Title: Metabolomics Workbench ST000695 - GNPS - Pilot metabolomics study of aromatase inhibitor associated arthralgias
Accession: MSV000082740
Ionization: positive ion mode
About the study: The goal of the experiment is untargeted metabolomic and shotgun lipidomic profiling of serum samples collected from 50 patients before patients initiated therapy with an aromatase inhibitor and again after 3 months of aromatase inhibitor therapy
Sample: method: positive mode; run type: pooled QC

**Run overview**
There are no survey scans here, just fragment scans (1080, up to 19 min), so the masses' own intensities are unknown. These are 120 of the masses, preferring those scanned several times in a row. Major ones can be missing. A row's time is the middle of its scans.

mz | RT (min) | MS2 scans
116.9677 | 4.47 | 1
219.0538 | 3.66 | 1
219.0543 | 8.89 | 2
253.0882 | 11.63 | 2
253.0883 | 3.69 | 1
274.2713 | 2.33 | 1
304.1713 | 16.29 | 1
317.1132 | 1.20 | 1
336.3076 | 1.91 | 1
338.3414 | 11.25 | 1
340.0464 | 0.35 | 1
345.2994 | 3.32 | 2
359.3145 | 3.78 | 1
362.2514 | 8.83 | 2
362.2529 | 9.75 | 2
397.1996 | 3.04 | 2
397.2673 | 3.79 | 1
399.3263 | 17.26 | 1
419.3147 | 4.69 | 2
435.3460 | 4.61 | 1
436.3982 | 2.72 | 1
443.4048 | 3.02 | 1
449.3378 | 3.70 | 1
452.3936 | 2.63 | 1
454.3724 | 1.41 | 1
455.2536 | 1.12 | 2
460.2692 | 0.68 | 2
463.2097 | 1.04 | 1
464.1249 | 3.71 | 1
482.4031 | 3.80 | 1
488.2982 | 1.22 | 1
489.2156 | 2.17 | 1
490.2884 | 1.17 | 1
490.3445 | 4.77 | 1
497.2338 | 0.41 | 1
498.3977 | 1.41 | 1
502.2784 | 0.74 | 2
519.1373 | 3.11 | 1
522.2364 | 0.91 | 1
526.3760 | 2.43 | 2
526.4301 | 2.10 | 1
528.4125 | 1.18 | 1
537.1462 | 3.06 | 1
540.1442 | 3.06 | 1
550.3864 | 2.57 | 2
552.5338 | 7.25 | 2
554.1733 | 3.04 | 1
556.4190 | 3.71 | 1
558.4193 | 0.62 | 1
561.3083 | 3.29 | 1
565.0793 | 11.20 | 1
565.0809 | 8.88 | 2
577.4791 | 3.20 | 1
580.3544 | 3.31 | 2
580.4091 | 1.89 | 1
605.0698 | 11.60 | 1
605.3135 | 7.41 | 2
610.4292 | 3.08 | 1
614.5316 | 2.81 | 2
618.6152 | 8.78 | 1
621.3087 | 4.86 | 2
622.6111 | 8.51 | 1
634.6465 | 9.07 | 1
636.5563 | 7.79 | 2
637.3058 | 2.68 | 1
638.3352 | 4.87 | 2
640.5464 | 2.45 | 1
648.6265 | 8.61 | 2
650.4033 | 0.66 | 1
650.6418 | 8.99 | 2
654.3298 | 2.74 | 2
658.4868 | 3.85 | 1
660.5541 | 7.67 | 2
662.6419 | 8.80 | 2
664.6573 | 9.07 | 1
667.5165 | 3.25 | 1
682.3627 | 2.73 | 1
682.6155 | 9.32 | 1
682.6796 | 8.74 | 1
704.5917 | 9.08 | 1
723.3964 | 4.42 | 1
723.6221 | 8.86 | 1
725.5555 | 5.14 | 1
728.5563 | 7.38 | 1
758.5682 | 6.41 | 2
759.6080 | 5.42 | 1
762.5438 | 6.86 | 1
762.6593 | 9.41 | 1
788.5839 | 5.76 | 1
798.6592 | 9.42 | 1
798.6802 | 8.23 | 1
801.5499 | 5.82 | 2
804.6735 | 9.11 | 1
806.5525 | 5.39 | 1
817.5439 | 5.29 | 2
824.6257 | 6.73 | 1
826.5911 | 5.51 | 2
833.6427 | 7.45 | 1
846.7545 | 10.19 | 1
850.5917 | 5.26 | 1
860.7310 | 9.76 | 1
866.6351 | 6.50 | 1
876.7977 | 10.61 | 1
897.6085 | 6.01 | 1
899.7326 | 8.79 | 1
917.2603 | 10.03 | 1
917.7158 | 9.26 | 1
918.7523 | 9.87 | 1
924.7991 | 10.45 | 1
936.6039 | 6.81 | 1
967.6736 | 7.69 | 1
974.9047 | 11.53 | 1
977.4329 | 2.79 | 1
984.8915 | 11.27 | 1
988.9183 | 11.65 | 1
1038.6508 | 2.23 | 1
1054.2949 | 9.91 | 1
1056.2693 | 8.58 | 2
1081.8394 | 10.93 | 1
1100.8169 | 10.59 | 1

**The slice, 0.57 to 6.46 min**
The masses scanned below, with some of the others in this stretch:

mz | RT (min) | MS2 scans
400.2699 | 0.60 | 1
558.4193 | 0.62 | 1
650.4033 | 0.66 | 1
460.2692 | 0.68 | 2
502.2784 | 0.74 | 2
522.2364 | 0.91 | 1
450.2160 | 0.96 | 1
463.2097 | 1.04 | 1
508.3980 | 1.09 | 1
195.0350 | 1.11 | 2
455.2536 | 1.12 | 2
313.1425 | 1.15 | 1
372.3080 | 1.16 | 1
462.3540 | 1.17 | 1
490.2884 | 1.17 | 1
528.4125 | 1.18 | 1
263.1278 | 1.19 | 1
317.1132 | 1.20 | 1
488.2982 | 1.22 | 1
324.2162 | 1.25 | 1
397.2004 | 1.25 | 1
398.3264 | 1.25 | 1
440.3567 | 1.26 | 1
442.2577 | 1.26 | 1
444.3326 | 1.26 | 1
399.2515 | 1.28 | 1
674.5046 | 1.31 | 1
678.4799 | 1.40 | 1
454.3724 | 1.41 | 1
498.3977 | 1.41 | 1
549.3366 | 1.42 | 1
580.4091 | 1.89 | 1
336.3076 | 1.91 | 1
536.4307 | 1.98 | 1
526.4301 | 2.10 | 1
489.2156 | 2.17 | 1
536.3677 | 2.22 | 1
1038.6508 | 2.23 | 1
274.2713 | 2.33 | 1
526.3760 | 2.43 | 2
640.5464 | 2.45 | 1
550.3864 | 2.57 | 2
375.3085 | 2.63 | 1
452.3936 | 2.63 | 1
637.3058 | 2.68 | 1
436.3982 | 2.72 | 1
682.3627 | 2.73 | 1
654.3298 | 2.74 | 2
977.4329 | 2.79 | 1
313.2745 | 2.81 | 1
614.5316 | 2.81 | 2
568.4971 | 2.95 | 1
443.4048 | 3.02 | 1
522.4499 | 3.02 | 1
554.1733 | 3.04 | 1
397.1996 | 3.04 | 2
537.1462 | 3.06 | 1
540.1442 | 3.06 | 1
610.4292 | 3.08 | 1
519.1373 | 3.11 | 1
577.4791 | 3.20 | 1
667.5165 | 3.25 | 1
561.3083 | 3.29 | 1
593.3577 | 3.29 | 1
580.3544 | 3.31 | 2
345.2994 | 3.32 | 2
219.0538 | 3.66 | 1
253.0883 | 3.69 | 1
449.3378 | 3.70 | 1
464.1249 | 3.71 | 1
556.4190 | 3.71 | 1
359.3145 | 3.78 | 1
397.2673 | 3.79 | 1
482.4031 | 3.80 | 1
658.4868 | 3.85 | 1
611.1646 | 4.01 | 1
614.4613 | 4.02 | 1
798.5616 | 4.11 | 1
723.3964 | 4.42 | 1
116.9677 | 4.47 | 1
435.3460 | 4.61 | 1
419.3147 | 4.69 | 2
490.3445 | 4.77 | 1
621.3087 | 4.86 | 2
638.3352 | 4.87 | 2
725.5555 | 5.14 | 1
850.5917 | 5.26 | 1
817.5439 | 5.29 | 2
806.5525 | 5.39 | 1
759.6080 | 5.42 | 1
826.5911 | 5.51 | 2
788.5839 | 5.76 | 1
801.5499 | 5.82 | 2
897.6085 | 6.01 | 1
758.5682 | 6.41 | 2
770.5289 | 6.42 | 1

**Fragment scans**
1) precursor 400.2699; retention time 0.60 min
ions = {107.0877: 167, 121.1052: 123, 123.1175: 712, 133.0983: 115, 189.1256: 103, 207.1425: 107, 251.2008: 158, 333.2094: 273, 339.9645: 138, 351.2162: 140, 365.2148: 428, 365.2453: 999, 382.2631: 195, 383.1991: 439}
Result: Losses from the precursor: H2O to 382.2631. Low-mass fragments fit 123.1175 C9H15+.

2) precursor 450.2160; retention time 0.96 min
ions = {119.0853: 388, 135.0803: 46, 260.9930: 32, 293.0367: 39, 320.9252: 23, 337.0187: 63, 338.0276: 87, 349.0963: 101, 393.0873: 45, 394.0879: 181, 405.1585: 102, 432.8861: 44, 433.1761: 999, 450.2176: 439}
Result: Losses from the precursor: C2H7N to 405.1585. Candidate ion formulas, none certain: C29H28N3O2+ 0.28.

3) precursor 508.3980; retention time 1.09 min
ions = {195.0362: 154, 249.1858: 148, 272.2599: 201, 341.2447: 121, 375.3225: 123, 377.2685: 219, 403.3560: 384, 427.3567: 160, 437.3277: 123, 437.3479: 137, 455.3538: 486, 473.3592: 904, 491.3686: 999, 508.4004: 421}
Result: Composition C30H54NO5+; not identified further.

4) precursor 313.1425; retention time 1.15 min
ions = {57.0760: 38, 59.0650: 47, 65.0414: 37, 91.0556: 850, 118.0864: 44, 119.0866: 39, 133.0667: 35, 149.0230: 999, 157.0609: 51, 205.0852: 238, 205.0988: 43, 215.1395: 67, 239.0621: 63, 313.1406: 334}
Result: [M+H]+ of C19H20O4; a weak lead is Benzyl butyl phthalate, CCCCOC(=O)c1ccccc1C(=O)OCc1ccccc1 or something close to it. (p = 0.50).
Peak formulas, by exact mass: m/z 91.0556 C7H7+ | m/z 149.0230 C8H5O3+ | m/z 205.0852 C12H13O3+ | m/z 313.1406 precursor

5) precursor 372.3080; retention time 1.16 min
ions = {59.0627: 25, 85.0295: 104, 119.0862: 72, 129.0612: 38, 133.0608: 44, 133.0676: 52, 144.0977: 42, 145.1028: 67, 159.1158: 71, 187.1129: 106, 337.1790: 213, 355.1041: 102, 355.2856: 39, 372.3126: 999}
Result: Composition C21H42NO4+; not identified further.

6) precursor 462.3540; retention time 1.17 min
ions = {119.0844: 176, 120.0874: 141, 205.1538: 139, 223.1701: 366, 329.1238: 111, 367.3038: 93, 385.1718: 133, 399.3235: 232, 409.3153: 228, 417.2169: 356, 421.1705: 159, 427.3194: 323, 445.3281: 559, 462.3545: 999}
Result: Tentative composition C28H48NO4+. A better scan would help confirm this.

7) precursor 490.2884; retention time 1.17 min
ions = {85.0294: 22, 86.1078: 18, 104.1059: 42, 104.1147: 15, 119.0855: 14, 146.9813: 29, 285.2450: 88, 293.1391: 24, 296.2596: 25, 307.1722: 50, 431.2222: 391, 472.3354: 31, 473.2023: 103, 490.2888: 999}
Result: Composition C22H46NNaO7P+; not identified further. This ion alone may not settle the call.

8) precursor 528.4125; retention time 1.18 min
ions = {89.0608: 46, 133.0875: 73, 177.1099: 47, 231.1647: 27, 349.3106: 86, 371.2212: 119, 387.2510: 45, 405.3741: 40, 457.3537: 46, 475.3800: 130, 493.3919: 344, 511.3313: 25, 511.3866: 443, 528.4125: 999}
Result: Tentative composition C26H58NO9+. This spectrum alone may not be enough to confirm it. (p = 0.59).
Structure candidates for C26H54O9 [M+NH4]+, most likely first: CCCCCCCCCCOCCOCCOCCOCCOCCOCCOCCOCCO (0.31) | other (0.69)
Peak formulas, by exact mass: m/z 89.0608 C4H9O2+ | m/z 349.3106 C23H41O2+ | m/z 457.3537 C26H49O6+ | m/z 511.3866 C26H55O9+ (NH3 lost) | m/z 528.4125 precursor

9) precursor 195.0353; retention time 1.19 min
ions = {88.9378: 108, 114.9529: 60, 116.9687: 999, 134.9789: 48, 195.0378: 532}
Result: Likely inorganic or metal-containing ion. (p = 0.80)

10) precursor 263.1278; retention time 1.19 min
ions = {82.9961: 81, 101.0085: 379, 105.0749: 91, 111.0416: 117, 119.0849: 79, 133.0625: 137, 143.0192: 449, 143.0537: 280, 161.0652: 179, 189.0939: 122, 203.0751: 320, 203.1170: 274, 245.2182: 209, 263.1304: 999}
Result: Tentative composition C15H19O4+. This spectrum alone may not be enough to confirm it. Some main peaks are unassigned, so the spectrum may be mixed.

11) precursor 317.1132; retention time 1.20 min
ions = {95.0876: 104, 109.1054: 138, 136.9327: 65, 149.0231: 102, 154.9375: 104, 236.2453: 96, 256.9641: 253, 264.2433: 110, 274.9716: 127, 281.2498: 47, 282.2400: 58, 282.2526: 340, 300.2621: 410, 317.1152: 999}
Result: Unknown.

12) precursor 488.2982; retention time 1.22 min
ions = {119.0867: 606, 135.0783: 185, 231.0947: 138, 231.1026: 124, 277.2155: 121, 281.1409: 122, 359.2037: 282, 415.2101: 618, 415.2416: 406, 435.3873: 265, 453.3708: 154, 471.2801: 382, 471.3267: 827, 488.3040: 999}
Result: Tentative composition C28H42NO6+. A better scan would help confirm this.

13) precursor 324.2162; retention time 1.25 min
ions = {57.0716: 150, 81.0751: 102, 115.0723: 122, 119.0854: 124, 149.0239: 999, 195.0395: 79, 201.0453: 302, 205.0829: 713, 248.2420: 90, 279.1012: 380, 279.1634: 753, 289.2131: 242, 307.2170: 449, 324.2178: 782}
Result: Composition C18H30NO4+; not identified further. A better scan would help confirm this.

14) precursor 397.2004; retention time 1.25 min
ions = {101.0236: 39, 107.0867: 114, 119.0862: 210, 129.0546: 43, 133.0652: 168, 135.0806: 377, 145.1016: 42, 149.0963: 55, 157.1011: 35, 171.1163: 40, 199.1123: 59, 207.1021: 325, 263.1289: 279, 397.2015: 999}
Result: Tentative composition C24H29O5+. (p = 0.58).
Structure candidates for C24H30O6 [M+H-H2O]+, most likely first: Dimethyldibenzylidene sorbitol, Cc1ccc(C2OC3COC(c4ccc(C)c(C)c4)OC3C(C(O)CO)O2)cc1C (0.10) | Cc1cc(C)cc(C2OC3COC(c4cc(C)cc(C)c4)OC3C(C(O)CO)O2)c1 (0.03) | other (0.87)
Peak formulas, by exact mass: m/z 101.0236 C4H5O3+ | m/z 107.0867 C8H11+ | m/z 119.0862 C9H11+ | m/z 129.0546 C6H9O3+ | m/z 133.0652 C9H9O+ | m/z 135.0806 C9H11O+ | m/z 145.1016 C11H13+ | m/z 149.0963 C10H13O+ | m/z 157.1011 C12H13+ | m/z 171.1163 C13H15+ | m/z 199.1123 C14H15O+ | m/z 207.1021 C12H15O3+ | m/z 263.1289 C15H19O4+ | m/z 397.2015 precursor

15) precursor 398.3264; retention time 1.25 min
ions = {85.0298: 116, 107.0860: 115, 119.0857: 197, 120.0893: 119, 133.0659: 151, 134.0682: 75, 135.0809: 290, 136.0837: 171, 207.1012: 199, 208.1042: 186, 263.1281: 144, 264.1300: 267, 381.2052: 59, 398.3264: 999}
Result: Tentative composition C23H44NO4+.

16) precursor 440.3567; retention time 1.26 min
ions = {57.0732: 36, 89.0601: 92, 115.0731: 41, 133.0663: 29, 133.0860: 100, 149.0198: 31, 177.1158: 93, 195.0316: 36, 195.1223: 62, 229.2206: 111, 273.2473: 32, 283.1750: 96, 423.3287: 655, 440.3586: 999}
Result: [M+NH4]+ of C22H46O7; a weak lead is CCCCCCCCCCOCCOCCOCCOCCOCCOCCO or something close to it. (p = 0.58). Likely class: Organooxygen compounds.
Peak formulas, by exact mass: m/z 89.0601 C4H9O2+ | m/z 133.0860 C6H13O3+ | m/z 195.1223 C8H19O5+ | m/z 283.1750 C12H27O7+ | m/z 423.3287 C22H47O7+ (NH3 lost) | m/z 440.3586 precursor

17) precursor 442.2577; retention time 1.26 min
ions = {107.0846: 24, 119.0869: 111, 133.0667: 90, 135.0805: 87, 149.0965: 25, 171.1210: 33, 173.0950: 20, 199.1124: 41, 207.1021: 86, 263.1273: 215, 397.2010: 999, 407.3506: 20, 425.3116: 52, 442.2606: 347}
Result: Tentative composition C26H36NO5+. (p = 0.56).
Peak formulas, by exact mass: m/z 119.0869 C9H11+ | m/z 135.0805 C9H11O+ | m/z 199.1124 C14H15O+ | m/z 207.1021 C12H15O3+ | m/z 263.1273 C15H19O4+ | m/z 397.2010 C24H29O5+ (C2H7N lost) | m/z 442.2606 precursor

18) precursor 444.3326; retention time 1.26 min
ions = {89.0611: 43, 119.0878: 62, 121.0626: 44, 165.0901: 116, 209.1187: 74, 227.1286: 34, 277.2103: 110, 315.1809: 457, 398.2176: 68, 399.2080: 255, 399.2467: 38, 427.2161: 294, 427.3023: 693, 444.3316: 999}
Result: Composition C24H46NO6+; not identified further. A better scan would help confirm this.

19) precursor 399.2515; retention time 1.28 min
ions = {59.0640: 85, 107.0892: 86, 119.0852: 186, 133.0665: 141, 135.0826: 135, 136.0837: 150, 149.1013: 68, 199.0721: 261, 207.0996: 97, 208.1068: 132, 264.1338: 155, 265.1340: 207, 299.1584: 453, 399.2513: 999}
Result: Tentative composition C18H40O7P+. A better scan would help confirm this.

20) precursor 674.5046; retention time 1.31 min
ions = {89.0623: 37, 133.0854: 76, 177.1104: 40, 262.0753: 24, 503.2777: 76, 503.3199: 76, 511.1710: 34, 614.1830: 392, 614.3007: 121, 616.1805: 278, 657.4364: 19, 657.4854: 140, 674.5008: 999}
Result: Tentative composition C33H72NO12+. This spectrum alone may not be enough to confirm it.

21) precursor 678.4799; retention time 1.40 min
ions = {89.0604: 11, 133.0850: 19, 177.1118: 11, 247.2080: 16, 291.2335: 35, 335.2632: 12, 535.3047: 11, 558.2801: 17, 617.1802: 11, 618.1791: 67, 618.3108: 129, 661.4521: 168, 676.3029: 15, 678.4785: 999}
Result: [M+NH4]+ of C35H64O11; a weak lead is CCCCCCCCCc1ccc(OCCOCCOCCOCCOCCOCCOCCOCCOCCOCCO)cc1 or something close to it. (p = 0.52).
Structure candidates for C35H64O11 [M+NH4]+, most likely first: CCCCCCCCCc1ccc(OCCOCCOCCOCCOCCOCCOCCOCCOCCOCCO)cc1 (0.39) | CCCCCCC(C)(C)c1ccc(OCCOCCOCCOCCOCCOCCOCCOCCOCCOCCO)cc1 (0.07) | CC(C)CCCCCCc1ccc(OCCOCCOCCOCCOCCOCCOCCOCCOCCOCCO)cc1 (0.06) | CC(C)C(C)CC(C)(C)c1ccc(OCCOCCOCCOCCOCCOCCOCCOCCOCCOCCO)cc1 (0.05) | CCC(C)CCC(CC)c1ccc(OCCOCCOCCOCCOCCOCCOCCOCCOCCOCCO)cc1 (0.05) | other (0.38)
Peak formulas, by exact mass: m/z 89.0604 C4H9O2+ | m/z 133.0850 C6H13O3+ | m/z 177.1118 C8H17O4+ | m/z 247.2080 C17H27O+ | m/z 291.2335 C19H31O2+ | m/z 661.4521 C35H65O11+ (NH3 lost) | m/z 678.4785 precursor

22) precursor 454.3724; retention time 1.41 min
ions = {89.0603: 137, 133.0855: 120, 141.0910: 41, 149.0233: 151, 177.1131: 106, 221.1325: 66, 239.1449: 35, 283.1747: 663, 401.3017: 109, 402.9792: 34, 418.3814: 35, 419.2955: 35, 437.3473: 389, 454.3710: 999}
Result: Ion C23H52NO7+, likely [M+NH4]+ of C23H48O7; structure open. A better scan would help confirm this. (p = 0.91).
Structure candidates for C23H48O7 [M+NH4]+, most likely first: CCCCCCCCCCCOCCOCCOCCOCCOCCOCCO (0.35) | CCCCCCCCCC(C)OCCOCCOCCOCCOCCOCCO (in silico) (0.03) | other (0.62)
Peak formulas, by exact mass: m/z 89.0603 C4H9O2+ | m/z 133.0855 C6H13O3+ | m/z 141.0910 C8H13O2+ | m/z 177.1131 C8H17O4+ | m/z 283.1747 C12H27O7+ | m/z 437.3473 C23H49O7+ (NH3 lost) | m/z 454.3710 precursor

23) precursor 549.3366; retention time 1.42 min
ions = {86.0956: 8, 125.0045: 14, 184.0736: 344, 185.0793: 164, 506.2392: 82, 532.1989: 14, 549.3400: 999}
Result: Tentative composition C27H51NO8P+. The selected precursor is its M+1 isotope peak. (p = 0.79)

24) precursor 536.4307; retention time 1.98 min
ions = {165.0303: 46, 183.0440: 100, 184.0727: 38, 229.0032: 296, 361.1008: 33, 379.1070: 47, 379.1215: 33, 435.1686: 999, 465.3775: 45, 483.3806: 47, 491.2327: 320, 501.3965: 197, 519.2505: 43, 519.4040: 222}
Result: Losses from the precursor: NH3 to 519.4040, H2O + NH3 to 501.3965.

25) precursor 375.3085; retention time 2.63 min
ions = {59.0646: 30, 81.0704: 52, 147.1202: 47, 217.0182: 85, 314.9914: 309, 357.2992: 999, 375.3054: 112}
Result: Ion C21H43O5+, likely [M+H]+ of C21H42O5; structure open. A better scan would help confirm this. (p = 0.90).
Structure candidates for C21H42O5 [M+H]+, most likely first: [3-hydroxy-2,2-bis(hydroxymethyl)propyl] hexadecanoate, CCCCCCCCCCCCCCCC(=O)OCC(CO)(CO)CO (0.16) | other (0.84)
Peak formulas, by exact mass: m/z 81.0704 C6H9+ | m/z 357.2992 C21H41O4+ (H2O lost)

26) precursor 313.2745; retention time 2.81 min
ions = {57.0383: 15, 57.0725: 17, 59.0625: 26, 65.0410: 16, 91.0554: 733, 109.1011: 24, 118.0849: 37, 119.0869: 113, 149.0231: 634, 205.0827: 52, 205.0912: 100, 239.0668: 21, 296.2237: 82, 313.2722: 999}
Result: Tentative composition C19H37O3+. May be an in-source fragment. (p = 0.57).
Peak formulas, by exact mass: m/z 91.0554 C7H7+ | m/z 119.0869 C9H11+ | m/z 313.2722 precursor

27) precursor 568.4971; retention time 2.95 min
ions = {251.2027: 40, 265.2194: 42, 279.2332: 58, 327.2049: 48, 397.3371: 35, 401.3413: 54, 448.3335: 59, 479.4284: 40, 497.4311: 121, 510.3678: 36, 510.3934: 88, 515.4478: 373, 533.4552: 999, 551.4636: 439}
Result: Tentative composition C34H66NO5+. (p = 0.58).
Peak formulas, by exact mass: m/z 279.2332 C18H31O2+ | m/z 515.4478 C34H59O3+ (2 H2O + NH3 lost) | m/z 533.4552 C34H61O4+ (H2O + NH3 lost) | m/z 551.4636 C34H63O5+ (NH3 lost)

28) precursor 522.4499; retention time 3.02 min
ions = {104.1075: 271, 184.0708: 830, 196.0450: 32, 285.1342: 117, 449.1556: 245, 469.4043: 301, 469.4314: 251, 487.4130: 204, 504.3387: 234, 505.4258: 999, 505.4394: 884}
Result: Losses from the precursor: NH3 to 505.4258, H2O + NH3 to 487.4130. Low-mass fragments fit 104.1075 C5H14NO+.

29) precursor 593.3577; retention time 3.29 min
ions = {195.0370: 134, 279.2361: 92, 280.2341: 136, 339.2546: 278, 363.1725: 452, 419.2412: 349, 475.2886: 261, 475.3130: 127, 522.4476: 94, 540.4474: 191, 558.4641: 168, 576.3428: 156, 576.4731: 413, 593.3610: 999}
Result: No annotation.

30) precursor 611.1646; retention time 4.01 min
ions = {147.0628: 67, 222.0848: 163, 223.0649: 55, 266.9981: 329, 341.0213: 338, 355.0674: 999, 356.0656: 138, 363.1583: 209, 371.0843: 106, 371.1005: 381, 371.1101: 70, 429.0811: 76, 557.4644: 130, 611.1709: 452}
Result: Likely siloxane background ion. (p = 0.95)

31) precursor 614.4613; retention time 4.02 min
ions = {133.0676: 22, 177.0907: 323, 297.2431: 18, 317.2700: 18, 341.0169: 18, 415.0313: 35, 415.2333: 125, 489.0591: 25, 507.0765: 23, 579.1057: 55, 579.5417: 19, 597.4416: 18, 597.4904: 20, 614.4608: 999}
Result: Candidate ion formulas, none certain: C34H64NO8+ 0.19.

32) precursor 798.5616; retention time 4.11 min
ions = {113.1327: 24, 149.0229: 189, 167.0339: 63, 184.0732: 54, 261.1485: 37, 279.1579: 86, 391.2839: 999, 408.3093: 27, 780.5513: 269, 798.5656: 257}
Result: Ion C44H81NO9P+, likely [M+H]+ of C44H80NO9P; structure open. A better scan would help confirm this. (p = 0.82).
Peak formulas, by exact mass: m/z 149.0229 C8H5O3+ | m/z 167.0339 C8H7O4+ | m/z 184.0732 C5H15NO4P+ | m/z 279.1579 C16H23O4+ | m/z 391.2839 C24H39O4+ | m/z 780.5513 C44H79NO8P+ (H2O lost) | m/z 798.5656 precursor

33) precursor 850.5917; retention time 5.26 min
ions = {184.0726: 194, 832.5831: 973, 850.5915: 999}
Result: Tentatively the lipid PC 40:6;O (C48H84NO9P, [M+H]+). (p = 0.53).
Peak formulas, by exact mass: m/z 184.0726 C5H15NO4P+ | m/z 832.5831 C48H83NO8P+ (H2O lost) | m/z 850.5915 precursor

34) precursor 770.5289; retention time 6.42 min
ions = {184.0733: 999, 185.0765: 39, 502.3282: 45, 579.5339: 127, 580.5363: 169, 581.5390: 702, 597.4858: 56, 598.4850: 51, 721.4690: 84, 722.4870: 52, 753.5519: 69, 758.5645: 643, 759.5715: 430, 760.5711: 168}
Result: Likely the lipid PC 34:4;O (C42H76NO9P, [M+H]+). (p = 0.73).
Peak formulas, by exact mass: m/z 184.0733 C5H15NO4P+ | m/z 502.3282 C26H49NO6P+ | m/z 579.5339 C37H71O4+

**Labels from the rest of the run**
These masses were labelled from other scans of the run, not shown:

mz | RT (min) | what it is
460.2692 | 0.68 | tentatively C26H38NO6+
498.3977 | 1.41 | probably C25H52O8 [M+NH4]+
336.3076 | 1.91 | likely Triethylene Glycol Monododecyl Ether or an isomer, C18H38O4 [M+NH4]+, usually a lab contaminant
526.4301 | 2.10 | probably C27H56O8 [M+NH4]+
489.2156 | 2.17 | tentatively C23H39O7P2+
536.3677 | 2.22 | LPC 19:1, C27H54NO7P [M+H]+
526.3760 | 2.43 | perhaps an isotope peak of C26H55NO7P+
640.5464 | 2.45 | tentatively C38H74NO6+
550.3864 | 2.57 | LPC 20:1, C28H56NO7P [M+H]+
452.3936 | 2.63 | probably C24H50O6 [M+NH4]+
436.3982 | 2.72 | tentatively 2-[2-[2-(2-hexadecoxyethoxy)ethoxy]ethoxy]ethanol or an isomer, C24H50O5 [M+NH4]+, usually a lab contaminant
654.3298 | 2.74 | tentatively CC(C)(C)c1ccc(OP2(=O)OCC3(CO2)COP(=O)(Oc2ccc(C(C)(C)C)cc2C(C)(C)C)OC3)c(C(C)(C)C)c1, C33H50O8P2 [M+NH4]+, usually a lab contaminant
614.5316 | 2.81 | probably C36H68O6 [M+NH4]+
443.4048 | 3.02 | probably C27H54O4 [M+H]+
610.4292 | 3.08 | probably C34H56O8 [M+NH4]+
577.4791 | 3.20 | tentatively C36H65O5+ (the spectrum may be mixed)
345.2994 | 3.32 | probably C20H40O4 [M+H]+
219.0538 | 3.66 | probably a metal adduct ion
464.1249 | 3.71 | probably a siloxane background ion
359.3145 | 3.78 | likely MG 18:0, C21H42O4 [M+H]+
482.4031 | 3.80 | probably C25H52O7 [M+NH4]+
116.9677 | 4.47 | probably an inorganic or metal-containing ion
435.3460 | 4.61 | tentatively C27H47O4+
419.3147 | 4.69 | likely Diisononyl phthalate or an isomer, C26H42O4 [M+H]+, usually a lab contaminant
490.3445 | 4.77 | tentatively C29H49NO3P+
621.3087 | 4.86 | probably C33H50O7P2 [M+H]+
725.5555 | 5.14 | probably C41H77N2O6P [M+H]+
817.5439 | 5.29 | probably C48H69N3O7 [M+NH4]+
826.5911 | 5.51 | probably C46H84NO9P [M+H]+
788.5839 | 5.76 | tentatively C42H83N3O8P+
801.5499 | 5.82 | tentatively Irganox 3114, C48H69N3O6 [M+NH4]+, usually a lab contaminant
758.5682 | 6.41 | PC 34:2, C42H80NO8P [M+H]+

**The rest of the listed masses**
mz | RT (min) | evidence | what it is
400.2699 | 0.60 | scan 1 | unknown
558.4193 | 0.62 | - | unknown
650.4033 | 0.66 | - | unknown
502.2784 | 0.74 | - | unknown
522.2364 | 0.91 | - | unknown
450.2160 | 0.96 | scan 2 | unknown
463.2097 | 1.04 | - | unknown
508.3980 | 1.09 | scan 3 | probably C30H54NO5+
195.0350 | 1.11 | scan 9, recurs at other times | probably an inorganic or metal-containing ion (perhaps background, or a peak's tail)
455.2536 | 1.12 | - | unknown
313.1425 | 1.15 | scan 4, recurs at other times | tentatively Benzyl butyl phthalate or an isomer, C19H20O4 [M+H]+, usually a lab contaminant (perhaps background, or a peak's tail)
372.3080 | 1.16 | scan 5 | probably C21H42NO4+
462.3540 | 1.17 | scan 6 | tentatively C28H48NO4+
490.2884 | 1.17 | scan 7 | probably C22H46NNaO7P+
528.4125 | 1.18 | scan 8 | tentatively C26H58NO9+
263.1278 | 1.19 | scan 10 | tentatively C15H19O4+ (the spectrum may be mixed)
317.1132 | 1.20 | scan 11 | unknown
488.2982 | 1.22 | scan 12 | tentatively C28H42NO6+
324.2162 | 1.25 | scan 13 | probably C18H30NO4+
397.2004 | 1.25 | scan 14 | tentatively C24H29O5+
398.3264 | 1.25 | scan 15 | tentatively C23H44NO4+
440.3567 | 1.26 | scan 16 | tentatively CCCCCCCCCCOCCOCCOCCOCCOCCOCCO or an isomer, C22H46O7 [M+NH4]+, usually a lab contaminant
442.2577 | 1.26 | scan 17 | tentatively C26H36NO5+
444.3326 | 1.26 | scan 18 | probably C24H46NO6+
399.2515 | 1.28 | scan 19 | tentatively C18H40O7P+
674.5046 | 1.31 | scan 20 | tentatively C33H72NO12+
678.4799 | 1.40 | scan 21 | tentatively CCCCCCCCCc1ccc(OCCOCCOCCOCCOCCOCCOCCOCCOCCOCCO)cc1 or an isomer, C35H64O11 [M+NH4]+, usually a lab contaminant
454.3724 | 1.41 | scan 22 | probably C23H48O7 [M+NH4]+
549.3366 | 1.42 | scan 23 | perhaps an isotope peak of C27H51NO8P+
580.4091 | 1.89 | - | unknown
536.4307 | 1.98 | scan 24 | unknown
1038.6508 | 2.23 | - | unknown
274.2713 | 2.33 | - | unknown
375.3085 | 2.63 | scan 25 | probably C21H42O5 [M+H]+
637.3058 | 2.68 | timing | probably [M+H]+ of the molecule that gives 654.3298 (C33H50O8P2), usually a lab contaminant
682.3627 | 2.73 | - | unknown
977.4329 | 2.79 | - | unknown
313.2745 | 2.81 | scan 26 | tentatively C19H37O3+
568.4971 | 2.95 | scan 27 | tentatively C34H66NO5+
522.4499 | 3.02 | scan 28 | unknown
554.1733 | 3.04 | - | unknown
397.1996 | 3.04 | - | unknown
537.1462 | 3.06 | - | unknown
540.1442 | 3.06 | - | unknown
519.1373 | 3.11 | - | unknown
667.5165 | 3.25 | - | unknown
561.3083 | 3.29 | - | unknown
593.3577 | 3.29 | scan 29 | unknown
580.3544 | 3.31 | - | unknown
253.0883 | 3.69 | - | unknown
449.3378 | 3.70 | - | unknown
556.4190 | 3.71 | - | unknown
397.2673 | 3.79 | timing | probably [M+K]+ of the molecule that gives 359.3145 (likely MG 18:0)
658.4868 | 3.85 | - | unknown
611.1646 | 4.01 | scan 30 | probably a siloxane background ion
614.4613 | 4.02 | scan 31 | unknown
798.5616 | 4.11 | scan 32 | probably C44H80NO9P [M+H]+
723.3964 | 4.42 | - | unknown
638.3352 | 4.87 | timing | probably [M+NH4]+ of the molecule that gives 621.3087 (C33H50O7P2)
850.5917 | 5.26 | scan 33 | tentatively PC 40:6;O, C48H84NO9P [M+H]+
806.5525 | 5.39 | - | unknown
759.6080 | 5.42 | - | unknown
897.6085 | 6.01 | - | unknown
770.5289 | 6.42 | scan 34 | likely PC 34:4;O, C42H76NO9P [M+H]+

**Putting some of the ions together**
- At 2.74 min, 2 masses probably come from one molecule, tentatively CC(C)(C)c1ccc(OP2(=O)OCC3(CO2)COP(=O)(Oc2ccc(C(C)(C)C)cc2C(C)(C)C)OC3)c(C(C)(C)C)c1 (C33H50O8P2), usually a lab contaminant: 654.3298 [M+NH4]+ and 637.3058 [M+H]+.
- At 3.78 min, 2 masses probably come from one molecule, likely MG 18:0 (C21H42O4): 359.3145 [M+H]+ and 397.2673 [M+K]+.
- At 4.86 min, 2 masses probably come from one molecule, C33H50O7P2: 621.3087 [M+H]+ and 638.3352 [M+NH4]+.